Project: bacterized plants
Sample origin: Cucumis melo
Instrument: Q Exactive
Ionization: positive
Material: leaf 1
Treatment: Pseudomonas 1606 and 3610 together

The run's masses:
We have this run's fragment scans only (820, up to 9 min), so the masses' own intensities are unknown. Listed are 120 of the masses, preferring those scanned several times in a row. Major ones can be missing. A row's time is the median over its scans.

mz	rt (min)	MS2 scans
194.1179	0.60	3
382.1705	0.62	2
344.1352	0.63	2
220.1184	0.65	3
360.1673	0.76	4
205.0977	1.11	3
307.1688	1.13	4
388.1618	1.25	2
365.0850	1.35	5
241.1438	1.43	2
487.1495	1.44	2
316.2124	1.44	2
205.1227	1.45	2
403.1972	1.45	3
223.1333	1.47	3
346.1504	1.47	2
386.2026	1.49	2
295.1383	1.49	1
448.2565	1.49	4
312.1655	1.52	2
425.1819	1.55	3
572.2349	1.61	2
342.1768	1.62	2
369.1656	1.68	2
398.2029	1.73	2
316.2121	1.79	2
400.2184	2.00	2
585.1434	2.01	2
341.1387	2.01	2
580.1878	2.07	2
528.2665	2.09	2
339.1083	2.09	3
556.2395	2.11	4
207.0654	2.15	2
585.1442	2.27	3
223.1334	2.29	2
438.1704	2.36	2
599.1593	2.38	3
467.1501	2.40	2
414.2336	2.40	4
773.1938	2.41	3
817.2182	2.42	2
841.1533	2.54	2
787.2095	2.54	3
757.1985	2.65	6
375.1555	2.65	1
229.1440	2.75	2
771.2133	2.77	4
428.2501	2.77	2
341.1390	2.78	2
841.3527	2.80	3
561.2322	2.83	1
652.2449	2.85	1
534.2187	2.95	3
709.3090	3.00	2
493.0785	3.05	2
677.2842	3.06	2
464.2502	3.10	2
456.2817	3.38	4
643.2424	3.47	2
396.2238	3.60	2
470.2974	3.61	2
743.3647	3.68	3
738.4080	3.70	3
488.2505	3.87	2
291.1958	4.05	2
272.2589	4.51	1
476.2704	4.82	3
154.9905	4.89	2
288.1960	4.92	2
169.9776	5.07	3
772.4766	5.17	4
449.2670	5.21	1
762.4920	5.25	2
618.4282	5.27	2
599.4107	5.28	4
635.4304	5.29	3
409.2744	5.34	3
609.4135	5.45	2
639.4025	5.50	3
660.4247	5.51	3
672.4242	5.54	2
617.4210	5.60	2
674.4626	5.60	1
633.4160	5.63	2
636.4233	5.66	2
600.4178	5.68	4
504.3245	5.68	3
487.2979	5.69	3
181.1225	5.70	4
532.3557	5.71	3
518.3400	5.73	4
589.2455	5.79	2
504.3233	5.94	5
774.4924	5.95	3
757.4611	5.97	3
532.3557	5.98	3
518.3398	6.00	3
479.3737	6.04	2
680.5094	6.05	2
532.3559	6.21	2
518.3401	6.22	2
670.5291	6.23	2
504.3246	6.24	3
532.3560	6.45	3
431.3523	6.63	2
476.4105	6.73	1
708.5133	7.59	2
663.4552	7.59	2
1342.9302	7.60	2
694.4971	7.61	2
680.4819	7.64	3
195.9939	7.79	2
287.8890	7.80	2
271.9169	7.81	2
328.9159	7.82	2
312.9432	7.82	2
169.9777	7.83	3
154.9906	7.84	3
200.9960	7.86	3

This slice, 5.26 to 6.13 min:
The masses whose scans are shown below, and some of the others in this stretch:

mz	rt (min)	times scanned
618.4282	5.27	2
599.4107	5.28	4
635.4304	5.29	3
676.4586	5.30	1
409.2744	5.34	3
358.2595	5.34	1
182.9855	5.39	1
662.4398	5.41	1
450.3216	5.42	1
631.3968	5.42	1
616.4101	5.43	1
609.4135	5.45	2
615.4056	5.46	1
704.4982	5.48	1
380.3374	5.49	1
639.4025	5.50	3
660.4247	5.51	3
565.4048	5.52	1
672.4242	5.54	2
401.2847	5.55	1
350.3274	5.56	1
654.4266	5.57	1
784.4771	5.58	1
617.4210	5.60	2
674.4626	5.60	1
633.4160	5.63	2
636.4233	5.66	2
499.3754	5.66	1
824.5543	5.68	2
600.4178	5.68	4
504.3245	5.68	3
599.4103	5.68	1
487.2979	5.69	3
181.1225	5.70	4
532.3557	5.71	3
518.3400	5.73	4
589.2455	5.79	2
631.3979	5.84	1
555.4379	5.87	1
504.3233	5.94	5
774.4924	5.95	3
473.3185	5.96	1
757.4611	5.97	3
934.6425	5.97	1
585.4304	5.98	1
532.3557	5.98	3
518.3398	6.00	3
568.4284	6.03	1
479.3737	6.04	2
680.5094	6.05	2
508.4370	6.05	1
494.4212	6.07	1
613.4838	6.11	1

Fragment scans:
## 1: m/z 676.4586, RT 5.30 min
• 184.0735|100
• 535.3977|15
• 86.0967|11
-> Ion formula probably C35H67NO9P+.
Assigned peaks: 86.0967: C5H12N+; 184.0735: C5H15NO4P+

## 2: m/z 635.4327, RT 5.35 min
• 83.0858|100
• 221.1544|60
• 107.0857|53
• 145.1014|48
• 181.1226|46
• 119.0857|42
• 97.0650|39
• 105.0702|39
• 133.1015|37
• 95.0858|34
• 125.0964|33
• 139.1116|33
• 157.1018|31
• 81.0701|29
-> Ion formula probably C40H59O6+. This ion alone may not settle the call. (p = 0.54).
Assigned peaks: 81.0701: C6H9+; 83.0858: C6H11+; 95.0858: C7H11+; 97.0650: C6H9O+; 105.0702: C8H9+; 107.0857: C8H11+; 119.0857: C9H11+; 125.0964: C8H13O+; 133.1015: C10H13+; 139.1116: C9H15O+; 145.1014: C11H13+; 157.1018: C12H13+; 181.1226: C11H17O2+; 221.1544: C14H21O2+

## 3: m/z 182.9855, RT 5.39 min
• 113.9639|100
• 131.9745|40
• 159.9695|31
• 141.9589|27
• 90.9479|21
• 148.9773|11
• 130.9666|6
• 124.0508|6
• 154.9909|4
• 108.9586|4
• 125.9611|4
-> Likely inorganic or metal-containing ion. (p = 0.80)

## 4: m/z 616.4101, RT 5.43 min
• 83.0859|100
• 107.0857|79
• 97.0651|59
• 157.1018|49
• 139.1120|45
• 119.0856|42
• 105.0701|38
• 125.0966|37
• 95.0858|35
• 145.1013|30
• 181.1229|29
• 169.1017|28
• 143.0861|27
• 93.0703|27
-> By mass alone: 169.1017 C13H13+, 157.1018 C12H13+, 145.1013 C11H13+, 143.0861 C11H11+, 139.1120 C9H15O+, 125.0966 C8H13O+, 119.0856 C9H11+, 107.0857 C8H11+, 105.0701 C8H9+, 97.0651 C6H9O+, 95.0858 C7H11+, 93.0703 C7H9+, 83.0859 C6H11+.

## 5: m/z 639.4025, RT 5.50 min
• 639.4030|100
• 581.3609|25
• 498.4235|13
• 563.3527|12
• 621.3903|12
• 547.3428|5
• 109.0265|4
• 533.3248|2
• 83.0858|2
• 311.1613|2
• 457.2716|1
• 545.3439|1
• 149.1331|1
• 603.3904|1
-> Ion C40H56NaO5+, likely [M+Na]+ of C40H56O5; structure open. This ion alone may not settle the call. (p = 0.81).
Assigned peaks: 83.0858: C6H11+; 109.0265: C4H6NaO2+; 149.1331: C11H17+; 311.1613: C18H24NaO3+; 457.2716: C29H38NaO3+; 498.4235: C37H54+•; 533.3248: C32H46NaO5+; 547.3428: C35H47O5+; 581.3609: C37H50NaO4+; 621.3903: C40H54NaO4+; 639.4030: C40H56NaO5+ (precursor)

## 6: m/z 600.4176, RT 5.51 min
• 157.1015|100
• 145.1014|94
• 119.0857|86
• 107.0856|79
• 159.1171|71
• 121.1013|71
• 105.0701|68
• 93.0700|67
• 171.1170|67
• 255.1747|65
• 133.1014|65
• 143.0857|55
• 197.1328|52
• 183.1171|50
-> By mass alone: 171.1170 C13H15+, 159.1171 C12H15+, 157.1015 C12H13+, 145.1014 C11H13+, 143.0857 C11H11+, 133.1014 C10H13+, 121.1013 C9H13+, 119.0857 C9H11+, 107.0856 C8H11+, 105.0701 C8H9+, 93.0700 C7H9+. Tentative formulas, best first: C36H59NO4P+ 0.13.

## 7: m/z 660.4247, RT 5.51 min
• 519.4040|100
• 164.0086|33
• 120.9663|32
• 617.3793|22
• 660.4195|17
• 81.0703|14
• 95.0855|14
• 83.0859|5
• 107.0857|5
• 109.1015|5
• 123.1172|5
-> Tentatively the lipid PE 27:0;O (C32H64NO9P, [M+Na]+). (p = 0.52).
Assigned peaks: 81.0703: C6H9+; 83.0859: C6H11+; 95.0855: C7H11+; 107.0857: C8H11+; 109.1015: C8H13+; 123.1172: C9H15+; 164.0086: C2H8NNaO4P+; 519.4040: C30H56NaO5+; 617.3793: C30H59NaO9P+; 660.4195: C32H64NNaO9P+ (precursor)

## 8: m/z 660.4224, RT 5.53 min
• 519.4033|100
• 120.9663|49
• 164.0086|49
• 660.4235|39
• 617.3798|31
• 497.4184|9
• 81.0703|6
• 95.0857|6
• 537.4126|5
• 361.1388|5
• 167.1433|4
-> Tentatively the lipid PE 27:0;O (C32H64NO9P, [M+Na]+). (p = 0.53).
Assigned peaks: 81.0703: C6H9+; 95.0857: C7H11+; 164.0086: C2H8NNaO4P+; 167.1433: C11H19O+; 361.1388: C14H27NaO7P+; 497.4184: C28H58NaO5+; 519.4033: C30H56NaO5+; 537.4126: C30H58NaO6+; 617.3798: C30H59NaO9P+; 660.4235: C32H64NNaO9P+ (precursor)

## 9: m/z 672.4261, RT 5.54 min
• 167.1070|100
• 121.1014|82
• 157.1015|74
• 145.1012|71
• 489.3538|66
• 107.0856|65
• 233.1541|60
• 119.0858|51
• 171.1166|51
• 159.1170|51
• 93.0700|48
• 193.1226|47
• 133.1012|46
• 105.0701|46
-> By mass alone: 171.1166 C13H15+, 159.1170 C12H15+, 157.1015 C12H13+, 145.1012 C11H13+, 133.1012 C10H13+, 121.1014 C9H13+, 119.0858 C9H11+, 107.0856 C8H11+, 105.0701 C8H9+, 93.0700 C7H9+. Tentative formulas, best first: C42H58NO6+ 0.28.

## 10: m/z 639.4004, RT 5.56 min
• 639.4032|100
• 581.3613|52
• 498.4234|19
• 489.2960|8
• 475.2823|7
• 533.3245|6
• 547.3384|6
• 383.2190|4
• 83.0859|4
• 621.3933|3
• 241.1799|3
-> Ion C40H56NaO5+, likely [M+Na]+ of C40H56O5; structure open. This ion alone may not settle the call. (p = 0.78).
Assigned peaks: 83.0859: C6H11+; 241.1799: C14H25O3+; 383.2190: C22H32NaO4+; 475.2823: C29H40NaO4+; 498.4234: C37H54+•; 533.3245: C32H46NaO5+; 547.3384: C33H48NaO5+; 621.3933: C40H54NaO4+; 639.4032: C40H56NaO5+ (precursor)

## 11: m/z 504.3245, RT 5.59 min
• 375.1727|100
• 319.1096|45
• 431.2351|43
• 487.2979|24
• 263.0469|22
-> Tentatively CC(C)(C)c1cc2c(c(C(C)(C)C)c1)OP(=O)(O)Oc1c(cc(C(C)(C)C)cc1C(C)(C)C)C2 (C29H43O4P, [M+NH4]+). (p = 0.63).
Assigned peaks: 263.0469: C13H12O4P+; 319.1096: C17H20O4P+; 375.1727: C21H28O4P+; 431.2351: C25H36O4P+; 487.2979: C29H44O4P+
Ranked candidates for C29H43O4P [M+NH4]+: CC(C)(C)c1cc2c(c(C(C)(C)C)c1)OP(=O)(O)Oc1c(cc(C(C)(C)C)cc1C(C)(C)C)C2, p=63%; something else, p=37%

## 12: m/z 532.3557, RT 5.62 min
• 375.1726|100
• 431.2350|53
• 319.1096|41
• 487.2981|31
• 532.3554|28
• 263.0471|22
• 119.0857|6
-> Neutral losses: C2H7N to 487.2981. By mass alone: 119.0857 C9H11+. Tentative formulas, best first: C31H51NO4P+ 0.37.

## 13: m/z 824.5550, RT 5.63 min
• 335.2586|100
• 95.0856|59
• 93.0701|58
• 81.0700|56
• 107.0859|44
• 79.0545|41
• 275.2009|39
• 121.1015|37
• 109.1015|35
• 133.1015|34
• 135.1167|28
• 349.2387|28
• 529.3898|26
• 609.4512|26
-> By mass alone: 135.1167 C10H15+, 133.1015 C10H13+, 121.1015 C9H13+, 109.1015 C8H13+, 107.0859 C8H11+, 95.0856 C7H11+, 93.0701 C7H9+, 81.0700 C6H9+, 79.0545 C6H7+.

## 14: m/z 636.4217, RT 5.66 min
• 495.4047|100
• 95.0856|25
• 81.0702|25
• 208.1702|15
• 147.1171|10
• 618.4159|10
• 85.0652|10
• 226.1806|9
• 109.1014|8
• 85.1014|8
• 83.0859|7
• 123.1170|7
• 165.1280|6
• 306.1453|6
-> Tentatively the lipid PE 27:1;O (C32H62NO9P, [M+H]+). (p = 0.71).
Assigned peaks: 81.0702: C6H9+; 83.0859: C6H11+; 85.0652: C5H9O+; 85.1014: C6H13+; 95.0856: C7H11+; 109.1014: C8H13+; 123.1170: C9H15+; 147.1171: C11H15+; 165.1280: C11H17O+; 208.1702: C13H22NO+; 226.1806: C13H24NO2+; 495.4047: C30H55O5+; 618.4159: C32H61NO8P+

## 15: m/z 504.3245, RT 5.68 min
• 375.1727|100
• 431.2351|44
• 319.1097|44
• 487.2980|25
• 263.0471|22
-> Tentatively CC(C)(C)c1cc2c(c(C(C)(C)C)c1)OP(=O)(O)Oc1c(cc(C(C)(C)C)cc1C(C)(C)C)C2 (C29H43O4P, [M+NH4]+). (p = 0.63).
Assigned peaks: 263.0471: C13H12O4P+; 319.1097: C17H20O4P+; 375.1727: C21H28O4P+; 431.2351: C25H36O4P+; 487.2980: C29H44O4P+
Ranked candidates for C29H43O4P [M+NH4]+: CC(C)(C)c1cc2c(c(C(C)(C)C)c1)OP(=O)(O)Oc1c(cc(C(C)(C)C)cc1C(C)(C)C)C2, p=63%; something else, p=37%

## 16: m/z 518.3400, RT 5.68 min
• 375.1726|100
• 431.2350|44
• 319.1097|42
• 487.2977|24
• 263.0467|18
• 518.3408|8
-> Neutral losses: CH5N to 487.2977. Tentative formulas, best first: C30H49NO4P+ 0.42.

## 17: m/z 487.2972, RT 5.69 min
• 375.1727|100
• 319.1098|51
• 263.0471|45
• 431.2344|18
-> Elutes with scan 11, and the two masses fit one molecule, C29H43O4P, as [M+NH4]+ there and [M+H]+ here. Tentatively CC(C)(C)c1cc2c(c(C(C)(C)C)c1)OP(=O)(O)Oc1c(cc(C(C)(C)C)cc1C(C)(C)C)C2 (C29H43O4P, [M+H]+). (p = 0.54). Likely class: Organic phosphoric acids and derivatives.
Assigned peaks: 263.0471: C13H12O4P+; 319.1098: C17H20O4P+; 375.1727: C21H28O4P+; 431.2344: C25H36O4P+
Ranked candidates for C29H43O4P [M+H]+: CC(C)(C)c1cc2c(c(C(C)(C)C)c1)OP(=O)(O)Oc1c(cc(C(C)(C)C)cc1C(C)(C)C)C2, p=54%; CC(C)(C)c1ccc2c(C(C)(C)C)c1Cc1c(C(C)(C)C)ccc(c1C(C)(C)C)OP(=O)(O)O2, p=4%; COP1(=O)Oc2c(cc(C(C)(C)C)cc2C(C)(C)C)-c2cc(C(C)(C)C)cc(C(C)(C)C)c2O1, p=4%; CC(C)(C)c1cc2c(c(C(C)(C)C)c1)Cc1c(cc(C(C)(C)C)cc1C(C)(C)C)OP(=O)(O)O2, p=4%; something else, p=34%

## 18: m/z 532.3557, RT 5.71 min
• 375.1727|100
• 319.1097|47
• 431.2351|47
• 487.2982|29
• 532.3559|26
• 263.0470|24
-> Neutral losses: C2H7N to 487.2982. Tentative formulas, best first: C31H51NO4P+ 0.39.

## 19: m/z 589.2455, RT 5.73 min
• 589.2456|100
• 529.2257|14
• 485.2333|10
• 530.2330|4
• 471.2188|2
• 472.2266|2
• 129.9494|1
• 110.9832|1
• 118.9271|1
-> Ion formula probably C35H33N4O5+.

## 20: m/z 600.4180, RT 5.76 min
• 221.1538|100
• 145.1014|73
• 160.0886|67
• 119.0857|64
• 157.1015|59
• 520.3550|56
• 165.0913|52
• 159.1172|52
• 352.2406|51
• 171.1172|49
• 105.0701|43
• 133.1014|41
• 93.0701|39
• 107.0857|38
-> By mass alone: 171.1172 C13H15+, 159.1172 C12H15+, 157.1015 C12H13+, 145.1014 C11H13+, 133.1014 C10H13+, 119.0857 C9H11+, 107.0857 C8H11+, 105.0701 C8H9+, 93.0701 C7H9+. Tentative formulas, best first: C36H59NO4P+ 0.20.

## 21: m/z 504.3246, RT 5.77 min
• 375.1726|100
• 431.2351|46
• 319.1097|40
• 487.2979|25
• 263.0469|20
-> Tentatively CC(C)(C)c1cc2c(c(C(C)(C)C)c1)OP(=O)(O)Oc1c(cc(C(C)(C)C)cc1C(C)(C)C)C2 (C29H43O4P, [M+NH4]+). (p = 0.63).
Assigned peaks: 263.0469: C13H12O4P+; 319.1097: C17H20O4P+; 375.1726: C21H28O4P+; 431.2351: C25H36O4P+; 487.2979: C29H44O4P+
Ranked candidates for C29H43O4P [M+NH4]+: CC(C)(C)c1cc2c(c(C(C)(C)C)c1)OP(=O)(O)Oc1c(cc(C(C)(C)C)cc1C(C)(C)C)C2, p=63%; something else, p=37%

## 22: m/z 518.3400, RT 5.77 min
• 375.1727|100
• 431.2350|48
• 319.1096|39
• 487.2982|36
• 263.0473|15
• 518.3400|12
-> Neutral losses: CH5N to 487.2982. Tentative formulas, best first: C30H49NO4P+ 0.42.

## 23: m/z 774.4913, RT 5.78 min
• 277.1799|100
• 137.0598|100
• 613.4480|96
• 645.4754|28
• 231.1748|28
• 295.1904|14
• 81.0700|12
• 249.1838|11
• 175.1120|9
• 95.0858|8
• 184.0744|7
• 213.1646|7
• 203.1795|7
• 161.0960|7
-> By mass alone: 95.0858 C7H11+, 81.0700 C6H9+.

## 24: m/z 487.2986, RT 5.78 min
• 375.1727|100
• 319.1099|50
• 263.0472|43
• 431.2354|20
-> Comes out with scan 11, and the two masses fit one molecule, C29H43O4P, as [M+NH4]+ there and [M+H]+ here. Tentatively CC(C)(C)c1cc2c(c(C(C)(C)C)c1)OP(=O)(O)Oc1c(cc(C(C)(C)C)cc1C(C)(C)C)C2 (C29H43O4P, [M+H]+). (p = 0.54). Likely class: Organic phosphoric acids and derivatives.
Assigned peaks: 263.0472: C13H12O4P+; 319.1099: C17H20O4P+; 375.1727: C21H28O4P+; 431.2354: C25H36O4P+
Ranked candidates for C29H43O4P [M+H]+: CC(C)(C)c1cc2c(c(C(C)(C)C)c1)OP(=O)(O)Oc1c(cc(C(C)(C)C)cc1C(C)(C)C)C2, p=54%; CC(C)(C)c1ccc2c(C(C)(C)C)c1Cc1c(C(C)(C)C)ccc(c1C(C)(C)C)OP(=O)(O)O2, p=4%; COP1(=O)Oc2c(cc(C(C)(C)C)cc2C(C)(C)C)-c2cc(C(C)(C)C)cc(C(C)(C)C)c2O1, p=4%; CC(C)(C)c1cc2c(c(C(C)(C)C)c1)Cc1c(cc(C(C)(C)C)cc1C(C)(C)C)OP(=O)(O)O2, p=4%; something else, p=34%

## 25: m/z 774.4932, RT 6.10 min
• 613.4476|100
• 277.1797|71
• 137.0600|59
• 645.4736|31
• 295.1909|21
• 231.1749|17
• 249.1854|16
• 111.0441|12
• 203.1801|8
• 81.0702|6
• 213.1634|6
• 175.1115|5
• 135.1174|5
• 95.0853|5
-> By mass alone: 111.0441 C6H7O2+, 81.0702 C6H9+.

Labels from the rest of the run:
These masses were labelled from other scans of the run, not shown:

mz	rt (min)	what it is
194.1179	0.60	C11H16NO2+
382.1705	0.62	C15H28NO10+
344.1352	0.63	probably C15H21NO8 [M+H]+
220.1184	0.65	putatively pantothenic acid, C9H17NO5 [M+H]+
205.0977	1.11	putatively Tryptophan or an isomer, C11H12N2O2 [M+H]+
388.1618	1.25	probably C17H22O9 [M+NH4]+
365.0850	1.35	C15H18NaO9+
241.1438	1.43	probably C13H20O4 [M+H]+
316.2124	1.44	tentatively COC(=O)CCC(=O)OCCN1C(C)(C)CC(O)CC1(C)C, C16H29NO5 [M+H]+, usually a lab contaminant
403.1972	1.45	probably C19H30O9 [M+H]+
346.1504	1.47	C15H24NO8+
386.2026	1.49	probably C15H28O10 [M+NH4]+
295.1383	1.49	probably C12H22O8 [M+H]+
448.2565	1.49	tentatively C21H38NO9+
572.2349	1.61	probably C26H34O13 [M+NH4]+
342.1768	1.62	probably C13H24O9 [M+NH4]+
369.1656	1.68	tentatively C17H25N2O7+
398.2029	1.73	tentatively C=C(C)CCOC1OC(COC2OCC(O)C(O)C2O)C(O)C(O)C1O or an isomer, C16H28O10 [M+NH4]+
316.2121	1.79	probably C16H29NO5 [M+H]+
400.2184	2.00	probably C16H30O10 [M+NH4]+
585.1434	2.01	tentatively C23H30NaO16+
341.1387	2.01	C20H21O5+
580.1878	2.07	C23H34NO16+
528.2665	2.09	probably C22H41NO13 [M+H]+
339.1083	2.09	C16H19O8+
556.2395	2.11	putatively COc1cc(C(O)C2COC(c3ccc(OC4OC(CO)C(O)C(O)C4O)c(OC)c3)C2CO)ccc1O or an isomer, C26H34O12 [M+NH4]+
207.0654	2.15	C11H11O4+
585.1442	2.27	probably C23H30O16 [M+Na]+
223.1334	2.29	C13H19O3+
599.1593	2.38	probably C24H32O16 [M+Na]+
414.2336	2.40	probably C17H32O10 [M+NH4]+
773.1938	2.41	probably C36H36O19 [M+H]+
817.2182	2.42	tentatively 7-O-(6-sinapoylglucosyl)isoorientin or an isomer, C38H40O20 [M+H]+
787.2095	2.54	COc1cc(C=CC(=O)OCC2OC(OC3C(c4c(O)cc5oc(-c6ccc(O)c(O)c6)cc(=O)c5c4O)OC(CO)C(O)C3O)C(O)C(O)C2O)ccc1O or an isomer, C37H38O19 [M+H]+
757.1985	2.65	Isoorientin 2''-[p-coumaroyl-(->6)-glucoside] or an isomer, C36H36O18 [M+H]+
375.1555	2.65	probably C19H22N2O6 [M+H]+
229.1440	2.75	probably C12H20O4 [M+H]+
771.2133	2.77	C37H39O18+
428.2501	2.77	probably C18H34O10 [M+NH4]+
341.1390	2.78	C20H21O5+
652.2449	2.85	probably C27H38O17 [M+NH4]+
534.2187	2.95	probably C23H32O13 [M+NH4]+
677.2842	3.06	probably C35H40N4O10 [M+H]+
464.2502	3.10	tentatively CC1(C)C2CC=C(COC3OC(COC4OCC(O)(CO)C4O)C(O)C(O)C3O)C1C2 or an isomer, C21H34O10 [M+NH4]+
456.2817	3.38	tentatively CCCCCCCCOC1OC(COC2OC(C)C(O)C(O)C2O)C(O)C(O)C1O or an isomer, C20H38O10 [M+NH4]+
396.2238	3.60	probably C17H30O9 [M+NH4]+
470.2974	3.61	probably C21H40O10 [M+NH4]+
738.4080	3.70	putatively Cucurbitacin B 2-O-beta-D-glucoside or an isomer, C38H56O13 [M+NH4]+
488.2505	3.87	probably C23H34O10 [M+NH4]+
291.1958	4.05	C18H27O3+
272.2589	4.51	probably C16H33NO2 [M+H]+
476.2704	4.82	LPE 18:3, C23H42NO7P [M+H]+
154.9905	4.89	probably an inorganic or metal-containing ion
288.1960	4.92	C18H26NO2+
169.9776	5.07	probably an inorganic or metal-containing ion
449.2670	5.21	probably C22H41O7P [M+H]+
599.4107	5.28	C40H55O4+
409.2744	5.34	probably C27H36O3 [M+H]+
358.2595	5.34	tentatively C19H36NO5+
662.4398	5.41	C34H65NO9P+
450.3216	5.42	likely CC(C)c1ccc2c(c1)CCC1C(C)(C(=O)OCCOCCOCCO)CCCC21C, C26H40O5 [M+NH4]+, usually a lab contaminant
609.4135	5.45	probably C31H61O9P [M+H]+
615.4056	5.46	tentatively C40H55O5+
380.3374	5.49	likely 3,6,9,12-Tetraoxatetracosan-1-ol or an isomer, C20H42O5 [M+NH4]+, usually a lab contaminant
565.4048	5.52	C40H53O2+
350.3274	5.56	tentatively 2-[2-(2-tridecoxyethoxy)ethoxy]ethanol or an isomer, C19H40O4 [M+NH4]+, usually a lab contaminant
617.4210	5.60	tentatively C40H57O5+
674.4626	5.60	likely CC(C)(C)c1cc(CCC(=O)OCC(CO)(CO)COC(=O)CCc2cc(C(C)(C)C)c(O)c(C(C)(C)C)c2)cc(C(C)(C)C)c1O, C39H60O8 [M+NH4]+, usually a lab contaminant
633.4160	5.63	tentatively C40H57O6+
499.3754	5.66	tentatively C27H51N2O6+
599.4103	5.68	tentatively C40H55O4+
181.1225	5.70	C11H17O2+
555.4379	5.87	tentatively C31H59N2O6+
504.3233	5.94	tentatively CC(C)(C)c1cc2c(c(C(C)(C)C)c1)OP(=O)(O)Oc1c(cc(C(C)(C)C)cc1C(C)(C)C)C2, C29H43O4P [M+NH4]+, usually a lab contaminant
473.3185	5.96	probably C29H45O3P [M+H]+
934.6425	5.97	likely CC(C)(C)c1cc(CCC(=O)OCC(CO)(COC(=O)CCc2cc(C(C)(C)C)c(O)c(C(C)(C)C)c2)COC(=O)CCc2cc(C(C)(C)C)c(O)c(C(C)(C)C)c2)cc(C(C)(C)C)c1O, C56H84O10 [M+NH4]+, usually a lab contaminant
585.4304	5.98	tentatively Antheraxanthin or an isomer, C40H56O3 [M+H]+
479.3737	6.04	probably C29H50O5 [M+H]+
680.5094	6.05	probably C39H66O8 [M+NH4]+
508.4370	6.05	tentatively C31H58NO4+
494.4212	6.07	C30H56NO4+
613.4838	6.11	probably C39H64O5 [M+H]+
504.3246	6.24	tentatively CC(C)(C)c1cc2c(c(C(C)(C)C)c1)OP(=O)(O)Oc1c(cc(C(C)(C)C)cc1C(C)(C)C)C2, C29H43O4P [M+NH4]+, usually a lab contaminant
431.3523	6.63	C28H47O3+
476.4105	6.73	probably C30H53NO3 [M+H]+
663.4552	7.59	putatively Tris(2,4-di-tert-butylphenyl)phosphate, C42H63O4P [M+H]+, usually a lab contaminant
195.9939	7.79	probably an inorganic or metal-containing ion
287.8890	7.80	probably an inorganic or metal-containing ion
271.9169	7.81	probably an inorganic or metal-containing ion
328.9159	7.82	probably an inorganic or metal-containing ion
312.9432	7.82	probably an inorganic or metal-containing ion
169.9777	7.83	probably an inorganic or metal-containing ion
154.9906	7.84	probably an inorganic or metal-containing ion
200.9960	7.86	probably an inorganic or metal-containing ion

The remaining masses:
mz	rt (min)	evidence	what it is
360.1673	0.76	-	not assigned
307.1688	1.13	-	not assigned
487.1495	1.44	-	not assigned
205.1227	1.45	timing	probably [M+H-2H2O]+ of the molecule that gives 241.1438 (C13H20O4)
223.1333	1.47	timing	probably [M+H-H2O]+ of the molecule that gives 241.1438 (C13H20O4)
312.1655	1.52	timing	probably [M+NH4]+ of the molecule that gives 295.1383 (C12H22O8)
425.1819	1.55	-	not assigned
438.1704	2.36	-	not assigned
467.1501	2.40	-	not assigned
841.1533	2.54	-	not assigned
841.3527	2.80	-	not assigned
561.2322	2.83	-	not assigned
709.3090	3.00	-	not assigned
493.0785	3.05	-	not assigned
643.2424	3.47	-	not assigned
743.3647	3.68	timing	probably [M+Na]+ of the molecule that gives 738.4080 (putatively Cucurbitacin B 2-O-beta-D-glucoside or an isomer)
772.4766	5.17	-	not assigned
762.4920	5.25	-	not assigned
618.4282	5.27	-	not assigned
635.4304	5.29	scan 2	tentatively C40H59O6+
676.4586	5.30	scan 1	tentatively C35H67NO9P+
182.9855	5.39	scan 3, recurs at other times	probably an inorganic or metal-containing ion (perhaps background, or a peak's tail)
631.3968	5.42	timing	probably [M+Na]+ of the molecule that gives 609.4135 (C31H61O9P)
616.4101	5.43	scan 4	not assigned
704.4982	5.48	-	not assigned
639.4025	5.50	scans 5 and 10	probably C40H56O5 [M+Na]+
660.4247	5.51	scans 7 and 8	tentatively PE 27:0;O, C32H64NO9P [M+Na]+
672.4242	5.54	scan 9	not assigned
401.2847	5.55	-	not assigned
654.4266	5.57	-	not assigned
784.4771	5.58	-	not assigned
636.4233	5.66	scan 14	tentatively PE 27:1;O, C32H62NO9P [M+H]+
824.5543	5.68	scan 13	not assigned
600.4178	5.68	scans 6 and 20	not assigned
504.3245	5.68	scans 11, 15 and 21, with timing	probably [M+NH4]+ of the molecule that gives 487.2979 (C29H43O4P), usually a lab contaminant
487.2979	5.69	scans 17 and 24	tentatively CC(C)(C)c1cc2c(c(C(C)(C)C)c1)OP(=O)(O)Oc1c(cc(C(C)(C)C)cc1C(C)(C)C)C2, C29H43O4P [M+H]+, usually a lab contaminant
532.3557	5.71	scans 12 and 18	not assigned
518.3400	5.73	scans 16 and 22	not assigned
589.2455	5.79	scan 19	tentatively C35H33N4O5+
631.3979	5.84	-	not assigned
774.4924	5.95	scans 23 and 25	not assigned
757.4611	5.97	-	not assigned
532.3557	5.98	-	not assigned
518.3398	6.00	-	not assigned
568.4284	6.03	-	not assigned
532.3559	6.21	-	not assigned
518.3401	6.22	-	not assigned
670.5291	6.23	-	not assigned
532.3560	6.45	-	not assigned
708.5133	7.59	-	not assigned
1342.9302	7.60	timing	probably [2M+NH4]+ of the molecule that gives 663.4552 (putatively Tris(2,4-di-tert-butylphenyl)phosphate), usually a lab contaminant
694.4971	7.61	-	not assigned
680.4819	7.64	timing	probably [M+NH4]+ of the molecule that gives 663.4552 (putatively Tris(2,4-di-tert-butylphenyl)phosphate), usually a lab contaminant

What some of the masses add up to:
- At 1.43 min, 3 masses probably come from one molecule, C13H20O4: 241.1438 [M+H]+, 223.1333 [M+H-H2O]+ and 205.1227 [M+H-2H2O]+.
- At 1.49 min, 2 masses probably come from one molecule, C12H22O8: 295.1383 [M+H]+ and 312.1655 [M+NH4]+.
- At 3.70 min, 2 masses probably come from one molecule, putatively Cucurbitacin B 2-O-beta-D-glucoside or an isomer (C38H56O13): 738.4080 [M+NH4]+ and 743.3647 [M+Na]+.
- At 5.45 min, 2 masses probably come from one molecule, C31H61O9P: 609.4135 [M+H]+ and 631.3968 [M+Na]+.
- At 5.69 min, 2 masses probably come from one molecule, tentatively CC(C)(C)c1cc2c(c(C(C)(C)C)c1)OP(=O)(O)Oc1c(cc(C(C)(C)C)cc1C(C)(C)C)C2 (C29H43O4P), usually a lab contaminant: 487.2979 [M+H]+ and 504.3245 [M+NH4]+.
- At 7.59 min, 3 masses probably come from one molecule, putatively Tris(2,4-di-tert-butylphenyl)phosphate (C42H63O4P), usually a lab contaminant: 663.4552 [M+H]+, 680.4819 [M+NH4]+ and 1342.9302 [2M+NH4]+.